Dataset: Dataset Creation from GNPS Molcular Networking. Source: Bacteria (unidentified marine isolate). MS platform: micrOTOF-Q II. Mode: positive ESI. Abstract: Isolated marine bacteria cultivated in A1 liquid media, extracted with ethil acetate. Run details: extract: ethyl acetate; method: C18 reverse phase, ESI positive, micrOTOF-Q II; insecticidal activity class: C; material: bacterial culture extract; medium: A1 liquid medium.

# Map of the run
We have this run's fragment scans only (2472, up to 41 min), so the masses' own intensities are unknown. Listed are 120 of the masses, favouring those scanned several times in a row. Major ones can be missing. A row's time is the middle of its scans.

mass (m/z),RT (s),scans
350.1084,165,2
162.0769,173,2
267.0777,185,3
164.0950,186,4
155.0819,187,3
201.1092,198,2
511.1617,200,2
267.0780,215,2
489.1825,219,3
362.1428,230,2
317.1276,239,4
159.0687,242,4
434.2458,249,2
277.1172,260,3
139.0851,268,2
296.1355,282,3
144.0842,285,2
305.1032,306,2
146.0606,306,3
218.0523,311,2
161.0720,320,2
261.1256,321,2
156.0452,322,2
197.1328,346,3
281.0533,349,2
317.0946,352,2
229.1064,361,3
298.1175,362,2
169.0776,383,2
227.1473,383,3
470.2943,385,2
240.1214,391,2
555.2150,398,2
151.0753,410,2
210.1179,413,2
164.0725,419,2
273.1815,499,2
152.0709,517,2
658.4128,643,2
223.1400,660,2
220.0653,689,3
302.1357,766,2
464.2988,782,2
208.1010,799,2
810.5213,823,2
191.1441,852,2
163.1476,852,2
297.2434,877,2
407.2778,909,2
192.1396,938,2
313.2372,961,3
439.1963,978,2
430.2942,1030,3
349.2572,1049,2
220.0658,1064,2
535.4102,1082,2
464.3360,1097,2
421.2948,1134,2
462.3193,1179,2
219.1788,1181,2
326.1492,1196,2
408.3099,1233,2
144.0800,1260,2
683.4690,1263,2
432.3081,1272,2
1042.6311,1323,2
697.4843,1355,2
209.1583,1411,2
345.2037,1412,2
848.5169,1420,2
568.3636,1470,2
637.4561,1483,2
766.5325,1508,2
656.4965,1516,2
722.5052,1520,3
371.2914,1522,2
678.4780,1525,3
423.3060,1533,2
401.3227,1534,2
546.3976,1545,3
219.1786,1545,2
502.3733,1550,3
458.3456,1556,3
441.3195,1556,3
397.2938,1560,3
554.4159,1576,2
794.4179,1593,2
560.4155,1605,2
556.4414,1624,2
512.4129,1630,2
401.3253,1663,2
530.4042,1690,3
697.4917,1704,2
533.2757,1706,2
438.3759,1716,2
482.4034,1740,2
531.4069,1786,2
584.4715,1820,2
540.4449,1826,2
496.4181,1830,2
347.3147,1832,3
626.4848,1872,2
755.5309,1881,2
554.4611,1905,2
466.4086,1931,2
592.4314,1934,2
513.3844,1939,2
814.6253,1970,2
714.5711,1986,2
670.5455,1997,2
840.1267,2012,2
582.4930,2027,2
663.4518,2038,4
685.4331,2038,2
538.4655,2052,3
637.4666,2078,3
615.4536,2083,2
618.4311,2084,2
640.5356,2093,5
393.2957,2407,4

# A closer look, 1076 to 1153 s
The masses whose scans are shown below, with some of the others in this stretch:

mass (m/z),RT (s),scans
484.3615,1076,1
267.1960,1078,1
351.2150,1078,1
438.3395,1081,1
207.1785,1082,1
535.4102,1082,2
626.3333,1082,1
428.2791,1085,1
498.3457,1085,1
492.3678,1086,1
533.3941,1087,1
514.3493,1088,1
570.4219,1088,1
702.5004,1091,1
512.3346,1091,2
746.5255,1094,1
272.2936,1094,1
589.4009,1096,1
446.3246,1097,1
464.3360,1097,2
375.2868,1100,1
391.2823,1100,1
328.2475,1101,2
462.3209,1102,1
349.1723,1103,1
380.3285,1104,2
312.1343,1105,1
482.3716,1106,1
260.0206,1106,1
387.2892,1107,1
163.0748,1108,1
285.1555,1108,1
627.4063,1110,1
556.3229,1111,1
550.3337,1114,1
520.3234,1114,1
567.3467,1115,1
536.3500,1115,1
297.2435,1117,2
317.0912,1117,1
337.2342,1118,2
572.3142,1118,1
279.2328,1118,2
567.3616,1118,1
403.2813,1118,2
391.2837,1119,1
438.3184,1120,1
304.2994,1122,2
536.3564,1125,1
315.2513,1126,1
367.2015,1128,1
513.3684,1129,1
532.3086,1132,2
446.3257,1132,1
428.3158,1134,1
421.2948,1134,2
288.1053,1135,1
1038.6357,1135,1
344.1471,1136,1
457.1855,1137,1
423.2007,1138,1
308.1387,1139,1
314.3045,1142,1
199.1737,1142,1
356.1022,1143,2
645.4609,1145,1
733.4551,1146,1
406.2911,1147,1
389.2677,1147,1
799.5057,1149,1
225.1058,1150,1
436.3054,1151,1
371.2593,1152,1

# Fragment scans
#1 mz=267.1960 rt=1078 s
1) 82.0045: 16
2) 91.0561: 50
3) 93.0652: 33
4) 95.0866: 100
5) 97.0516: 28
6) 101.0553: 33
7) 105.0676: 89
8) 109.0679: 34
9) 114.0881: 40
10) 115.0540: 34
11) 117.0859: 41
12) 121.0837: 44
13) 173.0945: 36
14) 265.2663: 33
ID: Low-mass fragments fit 121.0837 C5H13O3+, 95.0866 C7H11+.

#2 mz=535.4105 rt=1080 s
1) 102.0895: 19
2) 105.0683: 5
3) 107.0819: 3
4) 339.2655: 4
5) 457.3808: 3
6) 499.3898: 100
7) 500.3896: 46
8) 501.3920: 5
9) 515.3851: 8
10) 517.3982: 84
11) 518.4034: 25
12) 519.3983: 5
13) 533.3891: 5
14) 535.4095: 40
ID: Likely formula C31H54N2O5 ([M+H]+, ion C31H55N2O5+). Likely class: Steroids and steroid derivatives.
Candidates for C31H54N2O5 [M+H]+, with the chance of each: CC(=O)N(O)CCCCCNC(=O)CCC(C)C1CCC2C3C(O)CC4CC(O)CCC4(C)C3CCC12C (in silico): 6% | CC(=O)N(O)CCCCCNC(=O)CCC(C)C1CCC2C3CCC4CC(O)CCC4(C)C3CC(O)C12C (in silico): 5% | not listed: 89%
Fragment ions: 535.4095 precursor | 517.3982 C31H53N2O4+ | 499.3898 C31H51N2O3+ | 105.0683 C8H9+ | 102.0895 C5H12NO+

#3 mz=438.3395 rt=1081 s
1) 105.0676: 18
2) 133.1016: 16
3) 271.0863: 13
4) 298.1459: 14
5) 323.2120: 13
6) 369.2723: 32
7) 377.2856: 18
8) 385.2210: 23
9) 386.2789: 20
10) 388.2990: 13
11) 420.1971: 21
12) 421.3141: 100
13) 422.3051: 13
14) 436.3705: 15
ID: Mass differences fit NH3 to 421.3141.

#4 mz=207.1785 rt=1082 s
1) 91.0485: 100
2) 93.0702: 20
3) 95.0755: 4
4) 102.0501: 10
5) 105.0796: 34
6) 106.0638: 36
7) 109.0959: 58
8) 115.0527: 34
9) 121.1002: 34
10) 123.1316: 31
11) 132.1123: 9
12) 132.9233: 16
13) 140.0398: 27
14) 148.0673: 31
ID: Low-mass fragments fit 132.1123 C5H14N3O+.

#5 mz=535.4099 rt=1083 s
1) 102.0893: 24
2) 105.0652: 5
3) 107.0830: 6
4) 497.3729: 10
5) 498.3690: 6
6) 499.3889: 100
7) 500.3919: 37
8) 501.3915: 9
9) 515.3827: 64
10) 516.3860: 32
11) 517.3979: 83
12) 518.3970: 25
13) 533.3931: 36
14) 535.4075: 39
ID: Likely formula C31H54N2O5 ([M+H]+, ion C31H55N2O5+). Likely class: Steroids and steroid derivatives.
Candidates for C31H54N2O5 [M+H]+, with the chance of each: CC(=O)N(O)CCCCCNC(=O)CCC(C)C1CCC2C3C(O)CC4CC(O)CCC4(C)C3CCC12C (in silico): 6% | CC(=O)N(O)CCCCCNC(=O)CCC(C)C1CCC2C3CCC4CC(O)CCC4(C)C3CC(O)C12C (in silico): 5% | not listed: 89%
Fragment ions: 535.4075 precursor | 517.3979 C31H53N2O4+ | 499.3889 C31H51N2O3+ | 105.0652 C3H9N2O2+ | 102.0893 C5H12NO+

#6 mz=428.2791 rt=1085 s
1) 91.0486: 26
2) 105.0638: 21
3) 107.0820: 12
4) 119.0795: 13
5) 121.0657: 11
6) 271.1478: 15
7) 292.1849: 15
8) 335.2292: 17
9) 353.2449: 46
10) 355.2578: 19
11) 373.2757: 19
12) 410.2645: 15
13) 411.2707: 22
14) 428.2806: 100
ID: Mass differences fit H2O to 410.2645, C2H5NO2 to 353.2449. Low-mass fragments fit 119.0795 C4H11N2O2+, 105.0638 C3H9N2O2+.

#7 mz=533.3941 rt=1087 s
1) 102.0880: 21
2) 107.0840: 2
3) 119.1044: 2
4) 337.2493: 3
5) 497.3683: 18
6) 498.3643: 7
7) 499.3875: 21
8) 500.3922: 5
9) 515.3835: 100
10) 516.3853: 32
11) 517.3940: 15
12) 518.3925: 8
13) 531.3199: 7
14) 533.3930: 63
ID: Composition C31H53N2O5+; not identified further. This ion alone may not settle the call.
Fragment ions: 533.3930 precursor | 515.3835 C31H51N2O4+ | 497.3683 C31H49N2O3+

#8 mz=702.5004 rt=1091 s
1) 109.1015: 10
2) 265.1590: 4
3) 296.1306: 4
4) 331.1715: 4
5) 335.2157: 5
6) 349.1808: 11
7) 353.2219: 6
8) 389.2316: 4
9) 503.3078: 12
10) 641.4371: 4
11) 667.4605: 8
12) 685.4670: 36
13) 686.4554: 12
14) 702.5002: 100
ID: Mass differences fit NH3 to 685.4670, H2O + NH3 to 667.4605. Low-mass fragments fit 109.1015 C8H13+.

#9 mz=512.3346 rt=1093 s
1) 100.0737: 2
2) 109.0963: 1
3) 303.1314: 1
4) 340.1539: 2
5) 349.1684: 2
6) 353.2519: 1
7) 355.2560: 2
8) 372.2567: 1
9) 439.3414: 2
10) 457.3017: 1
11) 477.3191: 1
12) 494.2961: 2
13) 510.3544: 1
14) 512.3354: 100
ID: Composition C29H47NNaO5+; not identified further. This ion alone may not settle the call.

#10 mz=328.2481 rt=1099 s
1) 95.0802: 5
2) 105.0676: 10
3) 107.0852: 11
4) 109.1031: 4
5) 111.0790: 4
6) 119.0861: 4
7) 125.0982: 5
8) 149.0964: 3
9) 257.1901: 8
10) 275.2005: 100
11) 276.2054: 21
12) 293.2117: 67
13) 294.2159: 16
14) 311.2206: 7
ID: Composition C18H34NO4+; not identified further.
Fragment ions: 311.2206 C18H31O4+ | 293.2117 C18H29O3+ | 275.2005 C18H27O2+ | 257.1901 C18H25O+ | 107.0852 C8H11+ | 105.0676 C8H9+

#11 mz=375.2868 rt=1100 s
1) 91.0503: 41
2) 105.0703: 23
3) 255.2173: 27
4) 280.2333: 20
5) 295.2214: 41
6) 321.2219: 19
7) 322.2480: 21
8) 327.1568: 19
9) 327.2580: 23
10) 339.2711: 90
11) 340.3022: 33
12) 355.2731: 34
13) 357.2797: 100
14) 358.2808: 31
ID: Ion formula probably C24H39O3+. Much of the strong signal is not assigned to this ion.

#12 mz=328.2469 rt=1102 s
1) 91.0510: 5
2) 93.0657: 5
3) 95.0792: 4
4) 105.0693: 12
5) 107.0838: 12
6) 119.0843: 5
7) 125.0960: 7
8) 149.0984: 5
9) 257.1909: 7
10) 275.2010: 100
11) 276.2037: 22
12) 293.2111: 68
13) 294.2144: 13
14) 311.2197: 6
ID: Composition C18H34NO4+; not identified further.
Fragment ions: 311.2197 C18H31O4+ | 293.2111 C18H29O3+ | 275.2010 C18H27O2+ | 257.1909 C18H25O+ | 125.0960 C8H13O+ | 119.0843 C9H11+ | 107.0838 C8H11+ | 105.0693 C8H9+

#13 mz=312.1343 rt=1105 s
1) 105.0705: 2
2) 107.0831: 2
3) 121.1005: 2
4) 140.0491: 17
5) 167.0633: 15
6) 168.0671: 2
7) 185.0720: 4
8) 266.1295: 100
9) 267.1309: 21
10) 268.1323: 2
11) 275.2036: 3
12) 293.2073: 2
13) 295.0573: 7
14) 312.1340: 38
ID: Likely formula C17H17N3O3 ([M+H]+, ion C17H18N3O3+).
Candidates for C17H17N3O3 [M+H]+, with the chance of each: CC(C)C(NC(=O)c1cc2c(cn1)[nH]c1ccccc12)C(=O)O: 46% | not listed: 54%
Fragment ions: 312.1340 precursor | 266.1295 C16H16N3O+ | 140.0491 C10H6N+

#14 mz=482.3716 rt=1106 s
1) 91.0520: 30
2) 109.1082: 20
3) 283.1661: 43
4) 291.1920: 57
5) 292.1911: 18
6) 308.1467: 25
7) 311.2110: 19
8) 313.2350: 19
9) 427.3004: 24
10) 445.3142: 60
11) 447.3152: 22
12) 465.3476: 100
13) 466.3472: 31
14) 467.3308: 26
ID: Ranked ion formulas (unconfirmed): C28H49N3NaO2+, score 0.25.

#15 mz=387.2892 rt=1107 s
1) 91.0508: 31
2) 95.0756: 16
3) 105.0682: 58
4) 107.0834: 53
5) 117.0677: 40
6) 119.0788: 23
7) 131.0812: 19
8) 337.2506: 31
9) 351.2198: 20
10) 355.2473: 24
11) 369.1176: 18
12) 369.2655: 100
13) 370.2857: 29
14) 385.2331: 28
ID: Ion formula probably C25H39O3+. Much of the strong signal is not assigned to this ion.

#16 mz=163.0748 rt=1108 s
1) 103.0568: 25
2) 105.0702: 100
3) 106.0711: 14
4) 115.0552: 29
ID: Likely formula C10H10O2 ([M+H]+, ion C10H11O2+).
Candidates for C10H10O2 [M+H]+, with the chance of each: Safrole, C=CCc1ccc2c(c1)OCO2: 11% | not listed: 89%
Fragment ions: 115.0552 C9H7+ | 105.0702 C8H9+

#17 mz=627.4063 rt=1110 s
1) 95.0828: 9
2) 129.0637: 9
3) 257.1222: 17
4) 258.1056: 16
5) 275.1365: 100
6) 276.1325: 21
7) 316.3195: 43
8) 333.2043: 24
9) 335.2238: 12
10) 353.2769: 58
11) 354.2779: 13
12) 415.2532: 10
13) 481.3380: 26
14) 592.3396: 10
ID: Ion formula probably C30H55N6O8+.
Fragment ions: 481.3380 C25H45N4O5+ | 316.3195 C19H42NO2+ | 276.1325 C14H18N3O3+

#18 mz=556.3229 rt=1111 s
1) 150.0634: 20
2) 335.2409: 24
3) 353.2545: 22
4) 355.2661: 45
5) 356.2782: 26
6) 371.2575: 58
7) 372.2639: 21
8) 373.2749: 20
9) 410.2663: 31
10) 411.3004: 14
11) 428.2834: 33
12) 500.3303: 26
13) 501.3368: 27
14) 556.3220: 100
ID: Mass differences fit C6H10O4 to 410.2663.

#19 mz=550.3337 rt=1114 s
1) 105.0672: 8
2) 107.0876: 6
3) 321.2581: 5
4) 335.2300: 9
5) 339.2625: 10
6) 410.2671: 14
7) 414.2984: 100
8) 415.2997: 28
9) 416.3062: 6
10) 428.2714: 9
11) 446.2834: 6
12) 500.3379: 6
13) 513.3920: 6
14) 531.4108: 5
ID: Best formula C23H44FN7O7 as [M+H]+; not identified further.
Fragment ions: 416.3062 C21H42N3O5+ | 107.0876 C5H12FO+

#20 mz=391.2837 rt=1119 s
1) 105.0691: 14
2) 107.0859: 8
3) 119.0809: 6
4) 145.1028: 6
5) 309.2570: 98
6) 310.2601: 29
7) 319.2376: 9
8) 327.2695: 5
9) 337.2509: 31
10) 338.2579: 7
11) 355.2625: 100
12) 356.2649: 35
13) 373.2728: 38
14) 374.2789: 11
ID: Putatively 12-Ketolithocholic acid (C24H38O4, [M+H]+): CC(CCC(=O)O)C1CCC2C3CCC4CC(O)CCC4(C)C3CC(=O)C12C. Belongs to Lipids and lipid-like molecules / Steroids and steroid derivatives.
Fragment ions: 373.2728 C24H37O3+ | 355.2625 C24H35O2+ | 337.2509 C24H33O+ | 327.2695 C23H35O+ | 319.2376 C24H31+ | 309.2570 C23H33+

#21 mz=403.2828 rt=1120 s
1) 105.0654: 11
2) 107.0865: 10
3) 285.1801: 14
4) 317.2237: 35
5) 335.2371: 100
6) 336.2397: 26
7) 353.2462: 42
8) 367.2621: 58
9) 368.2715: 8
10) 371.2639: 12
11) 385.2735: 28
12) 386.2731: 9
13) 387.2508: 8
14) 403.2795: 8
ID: Composition C25H39O4+; not identified further. Likely class: Steroids and steroid derivatives.
Fragment ions: 403.2795 precursor | 387.2508 C24H35O4+ | 385.2735 C25H37O3+ | 367.2621 C25H35O2+ | 353.2462 C24H33O2+ | 335.2371 C24H31O+ | 317.2237 C24H29+ | 107.0865 C8H11+

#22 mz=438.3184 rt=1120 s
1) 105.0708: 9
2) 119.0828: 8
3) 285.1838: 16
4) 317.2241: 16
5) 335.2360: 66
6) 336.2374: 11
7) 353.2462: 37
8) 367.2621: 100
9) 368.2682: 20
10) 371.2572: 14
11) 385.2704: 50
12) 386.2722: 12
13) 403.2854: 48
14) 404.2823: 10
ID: Likely formula C25H40O5 ([M+NH4]+, ion C25H44NO5+). Likely class: Steroids and steroid derivatives.
Candidates for C25H40O5 [M+NH4]+, with the chance of each: COC(=O)CCC(C)C1CCC2C3C(=O)CC4CC(O)CCC4(C)C3CC(O)C12C: 43% | not listed: 57%
Fragment ions: 403.2854 C25H39O4+ | 385.2704 C25H37O3+ | 371.2572 C24H35O3+ | 367.2621 C25H35O2+ | 353.2462 C24H33O2+ | 335.2360 C24H31O+ | 105.0708 C8H9+

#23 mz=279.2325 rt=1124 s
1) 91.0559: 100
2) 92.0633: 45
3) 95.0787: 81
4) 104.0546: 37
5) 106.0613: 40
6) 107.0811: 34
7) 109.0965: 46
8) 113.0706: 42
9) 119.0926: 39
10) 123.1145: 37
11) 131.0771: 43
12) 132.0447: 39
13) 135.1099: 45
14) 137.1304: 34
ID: Ion formula probably C18H31O2+. Much of the strong signal is not assigned to this ion.

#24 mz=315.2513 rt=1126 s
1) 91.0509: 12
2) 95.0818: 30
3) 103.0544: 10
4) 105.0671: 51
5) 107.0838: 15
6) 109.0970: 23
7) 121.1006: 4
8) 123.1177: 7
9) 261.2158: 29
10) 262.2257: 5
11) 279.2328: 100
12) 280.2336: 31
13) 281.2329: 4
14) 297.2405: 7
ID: Likely formula C18H34O4 ([M+H]+, ion C18H35O4+).

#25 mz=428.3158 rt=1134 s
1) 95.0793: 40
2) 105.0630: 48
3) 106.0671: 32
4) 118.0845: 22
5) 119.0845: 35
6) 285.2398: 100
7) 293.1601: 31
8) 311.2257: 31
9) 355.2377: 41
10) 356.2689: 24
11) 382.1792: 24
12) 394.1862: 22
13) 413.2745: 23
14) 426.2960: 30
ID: Ion formula probably C27H42NO3+. This ion alone may not settle the call. Much of the strong signal is not assigned to this ion.

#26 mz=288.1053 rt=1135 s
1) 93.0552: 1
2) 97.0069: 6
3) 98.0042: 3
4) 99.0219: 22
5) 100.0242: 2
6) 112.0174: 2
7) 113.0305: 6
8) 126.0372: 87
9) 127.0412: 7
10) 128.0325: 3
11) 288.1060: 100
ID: Ion formula probably C16H18NO2S+.
Candidates for C16H17NO2S [M+H]+, with the chance of each: Cc1ncsc1CCOc1cccc2c1CCCC2=O: 7% | Cc1ncsc1CCOc1ccc2c(c1)C(=O)CCC2: 5% | not listed: 88%
Fragment ions: 288.1060 precursor | 126.0372 C6H8NS+

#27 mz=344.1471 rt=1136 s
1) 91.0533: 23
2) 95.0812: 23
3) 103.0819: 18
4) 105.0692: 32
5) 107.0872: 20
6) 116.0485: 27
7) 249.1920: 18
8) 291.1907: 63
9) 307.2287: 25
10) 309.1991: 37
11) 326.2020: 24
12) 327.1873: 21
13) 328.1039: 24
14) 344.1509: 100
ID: No confident match or formula.

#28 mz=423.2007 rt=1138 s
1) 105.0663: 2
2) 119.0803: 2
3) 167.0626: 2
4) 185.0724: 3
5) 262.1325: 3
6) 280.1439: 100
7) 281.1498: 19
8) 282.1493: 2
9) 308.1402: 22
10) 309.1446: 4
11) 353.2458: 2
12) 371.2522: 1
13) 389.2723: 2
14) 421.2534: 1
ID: Likely formula C23H26N4O4 ([M+H]+, ion C23H27N4O4+). Likely class: Carboxylic acids and derivatives.
Candidates for C23H26N4O4 [M+H]+, with the chance of each: CCC(C)C(NC(=O)c1cc2c(cn1)[nH]c1ccccc12)C(=O)N1CCCC1C(=O)O: 18% | CC(C)CC(NC(=O)c1cc2c(cn1)[nH]c1ccccc12)C(=O)N1CCCC1C(=O)O: 15% | not listed: 67%
Fragment ions: 308.1402 C18H18N3O2+ | 280.1439 C17H18N3O+

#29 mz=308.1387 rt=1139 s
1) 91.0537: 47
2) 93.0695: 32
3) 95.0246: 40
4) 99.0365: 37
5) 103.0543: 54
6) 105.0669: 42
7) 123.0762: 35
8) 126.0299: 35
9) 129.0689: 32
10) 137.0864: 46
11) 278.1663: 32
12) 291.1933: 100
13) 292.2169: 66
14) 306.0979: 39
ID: Low-mass fragments fit 103.0543 C8H7+.

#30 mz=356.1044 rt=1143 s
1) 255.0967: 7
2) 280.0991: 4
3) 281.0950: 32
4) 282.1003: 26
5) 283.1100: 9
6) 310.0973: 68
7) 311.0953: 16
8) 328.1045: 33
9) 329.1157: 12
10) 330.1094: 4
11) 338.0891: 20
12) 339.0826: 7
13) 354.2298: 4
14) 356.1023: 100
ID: Likely formula C21H13N3O3 ([M+H]+, ion C21H14N3O3+).
Candidates for C21H13N3O3 [M+H]+, with the chance of each: O=C(O)c1cc2c([nH]c3ccccc32)c(=O)c(-c2c[nH]c3ccccc23)n1: 33% | Pityriacitrin B, O=C(O)c1cc2c([nH]c3ccccc32)c(C(=O)c2c[nH]c3ccccc23)n1: 4% | not listed: 63%
Fragment ions: 356.1023 precursor | 338.0891 C21H12N3O2+ | 328.1045 C20H14N3O2+ | 310.0973 C20H12N3O+ | 282.1003 C19H12N3+

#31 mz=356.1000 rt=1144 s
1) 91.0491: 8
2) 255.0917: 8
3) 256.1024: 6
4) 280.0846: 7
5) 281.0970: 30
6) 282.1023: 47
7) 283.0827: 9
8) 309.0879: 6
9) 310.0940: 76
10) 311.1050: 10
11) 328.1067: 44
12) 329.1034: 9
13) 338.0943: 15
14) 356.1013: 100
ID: Likely formula C21H13N3O3 ([M+H]+, ion C21H14N3O3+).
Candidates for C21H13N3O3 [M+H]+, with the chance of each: O=C(O)c1cc2c([nH]c3ccccc32)c(=O)c(-c2c[nH]c3ccccc23)n1: 33% | Pityriacitrin B, O=C(O)c1cc2c([nH]c3ccccc32)c(C(=O)c2c[nH]c3ccccc23)n1: 4% | not listed: 63%
Fragment ions: 356.1013 precursor | 338.0943 C21H12N3O2+ | 328.1067 C20H14N3O2+ | 310.0940 C20H12N3O+ | 283.0827 C19H11N2O+ | 282.1023 C19H12N3+ | 280.0846 C19H10N3+ | 255.0917 C18H11N2+

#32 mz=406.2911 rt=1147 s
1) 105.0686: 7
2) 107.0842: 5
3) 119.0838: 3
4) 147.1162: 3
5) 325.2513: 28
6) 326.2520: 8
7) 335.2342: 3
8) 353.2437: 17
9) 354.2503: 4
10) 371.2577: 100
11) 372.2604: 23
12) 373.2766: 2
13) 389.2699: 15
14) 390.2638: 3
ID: Likely formula C24H36O4 ([M+NH4]+, ion C24H40NO4+). Likely class: Steroids and steroid derivatives.
Candidates for C24H36O4 [M+NH4]+, with the chance of each: 3,12-Diketocholanic acid, CC(CCC(=O)O)C1CCC2C3CCC4CC(=O)CCC4(C)C3CC(=O)C12C: 45% | 3,7-Diketocholanic acid, CC(CCC(=O)O)C1CCC2C3C(=O)CC4CC(=O)CCC4(C)C3CCC12C: 7% | not listed: 48%
Fragment ions: 389.2699 C24H37O4+ | 371.2577 C24H35O3+ | 353.2437 C24H33O2+ | 325.2513 C23H33O+ | 107.0842 C8H11+ | 105.0686 C8H9+

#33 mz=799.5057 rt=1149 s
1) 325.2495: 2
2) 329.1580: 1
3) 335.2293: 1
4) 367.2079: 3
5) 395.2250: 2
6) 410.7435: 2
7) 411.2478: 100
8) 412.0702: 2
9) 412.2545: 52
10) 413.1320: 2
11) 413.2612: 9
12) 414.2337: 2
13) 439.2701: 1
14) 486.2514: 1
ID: Elutes with scan 32, and the two masses fit one molecule, C24H36O4, as [M+NH4]+ there and [2M+Na]+ here. That would make the ion C48H72NaO8+.
Fragment ions: 413.2612 C24H38NaO4+

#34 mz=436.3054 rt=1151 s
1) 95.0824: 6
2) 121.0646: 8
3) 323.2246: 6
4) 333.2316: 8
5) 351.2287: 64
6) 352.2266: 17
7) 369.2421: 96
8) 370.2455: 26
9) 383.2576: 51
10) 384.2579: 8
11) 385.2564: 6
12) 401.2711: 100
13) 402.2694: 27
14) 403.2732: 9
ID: Likely formula C25H38O5 ([M+NH4]+, ion C25H42NO5+). Likely class: Steroids and steroid derivatives.
Fragment ions: 401.2711 C25H37O4+ | 383.2576 C25H35O3+ | 369.2421 C24H33O3+ | 352.2266 C23H30NO2+ | 351.2287 C24H31O2+ | 121.0646 C8H9O+

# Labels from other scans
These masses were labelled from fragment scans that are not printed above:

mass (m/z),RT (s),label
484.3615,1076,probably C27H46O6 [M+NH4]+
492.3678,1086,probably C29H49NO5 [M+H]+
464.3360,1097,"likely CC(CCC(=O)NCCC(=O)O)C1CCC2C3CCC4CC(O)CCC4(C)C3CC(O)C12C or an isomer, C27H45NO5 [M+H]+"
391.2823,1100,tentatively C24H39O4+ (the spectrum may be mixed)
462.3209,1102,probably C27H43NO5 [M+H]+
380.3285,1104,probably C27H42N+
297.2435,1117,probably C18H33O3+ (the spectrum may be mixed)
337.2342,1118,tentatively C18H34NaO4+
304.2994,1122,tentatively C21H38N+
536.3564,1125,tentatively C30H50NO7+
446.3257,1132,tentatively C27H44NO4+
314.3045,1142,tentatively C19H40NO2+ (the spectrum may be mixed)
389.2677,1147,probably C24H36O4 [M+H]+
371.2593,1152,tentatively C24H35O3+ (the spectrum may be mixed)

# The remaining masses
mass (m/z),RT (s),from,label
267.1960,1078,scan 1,not assigned
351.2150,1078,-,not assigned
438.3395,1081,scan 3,not assigned
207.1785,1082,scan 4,not assigned
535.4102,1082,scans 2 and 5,probably C31H54N2O5 [M+H]+
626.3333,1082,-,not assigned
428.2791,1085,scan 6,not assigned
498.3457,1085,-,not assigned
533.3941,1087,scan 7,probably C31H53N2O5+
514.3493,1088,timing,probably [M+Na]+ of the molecule that gives 492.3678 (C29H49NO5)
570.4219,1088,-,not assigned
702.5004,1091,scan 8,not assigned
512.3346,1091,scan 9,probably C29H47NNaO5+
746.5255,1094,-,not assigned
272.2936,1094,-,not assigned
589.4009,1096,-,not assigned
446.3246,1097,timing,probably [M+H-H2O]+ of the molecule that gives 464.3360 (C27H45NO5)
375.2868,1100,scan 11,tentatively C24H39O3+ (the spectrum may be mixed)
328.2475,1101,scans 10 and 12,C18H34NO4+
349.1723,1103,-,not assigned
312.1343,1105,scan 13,probably C17H17N3O3 [M+H]+
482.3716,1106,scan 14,not assigned
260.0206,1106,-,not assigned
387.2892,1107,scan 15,tentatively C25H39O3+ (the spectrum may be mixed)
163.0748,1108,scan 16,probably C10H10O2 [M+H]+
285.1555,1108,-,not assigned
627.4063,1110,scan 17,tentatively C30H55N6O8+
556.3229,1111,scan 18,not assigned
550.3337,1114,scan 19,probably C23H44FN7O7 [M+H]+
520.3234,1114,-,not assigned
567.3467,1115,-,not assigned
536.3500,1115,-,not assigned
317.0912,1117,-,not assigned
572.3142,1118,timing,probably [M+Na]+ of the molecule that gives 550.3337 (C23H44FN7O7)
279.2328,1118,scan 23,tentatively C18H31O2+ (the spectrum may be mixed)
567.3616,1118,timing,probably [M+NH4]+ of the molecule that gives 550.3337 (C23H44FN7O7)
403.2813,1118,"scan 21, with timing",probably [M+H-H2O]+ of the molecule that gives 438.3184 (C25H40O5)
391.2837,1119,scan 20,"putatively 12-Ketolithocholic acid, C24H38O4 [M+H]+"
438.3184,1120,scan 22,probably C25H40O5 [M+NH4]+
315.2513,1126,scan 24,probably C18H34O4 [M+H]+
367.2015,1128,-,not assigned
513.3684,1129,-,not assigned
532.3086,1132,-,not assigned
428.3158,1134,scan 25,tentatively C27H42NO3+ (the spectrum may be mixed)
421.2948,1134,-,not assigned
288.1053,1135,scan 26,tentatively C16H18NO2S+
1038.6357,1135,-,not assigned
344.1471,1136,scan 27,not assigned
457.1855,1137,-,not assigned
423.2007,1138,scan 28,probably C23H26N4O4 [M+H]+
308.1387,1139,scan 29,not assigned
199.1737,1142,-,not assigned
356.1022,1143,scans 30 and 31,probably C21H13N3O3 [M+H]+
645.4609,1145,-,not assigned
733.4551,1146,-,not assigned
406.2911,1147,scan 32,probably C24H36O4 [M+NH4]+
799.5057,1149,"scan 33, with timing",probably [2M+Na]+ of the molecule that gives 406.2911 (C24H36O4)
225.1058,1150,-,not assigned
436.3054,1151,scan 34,probably C25H38O5 [M+NH4]+

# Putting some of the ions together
- At 1086 s, 2 masses probably come from one molecule, C29H49NO5: 492.3678 [M+H]+ and 514.3493 [M+Na]+.
- At 1097 s, 2 masses probably come from one molecule, likely CC(CCC(=O)NCCC(=O)O)C1CCC2C3CCC4CC(O)CCC4(C)C3CC(O)C12C or an isomer (C27H45NO5): 464.3360 [M+H]+ and 446.3246 [M+H-H2O]+.
- At 1114 s, 3 masses probably come from one molecule, C23H44FN7O7: 550.3337 [M+H]+, 572.3142 [M+Na]+ and 567.3616 [M+NH4]+.
- At 1120 s, 2 masses probably come from one molecule, C25H40O5: 438.3184 [M+NH4]+ and 403.2813 [M+H-H2O]+.
- At 1147 s, 2 masses probably come from one molecule, C24H36O4: 406.2911 [M+NH4]+ and 799.5057 [2M+Na]+.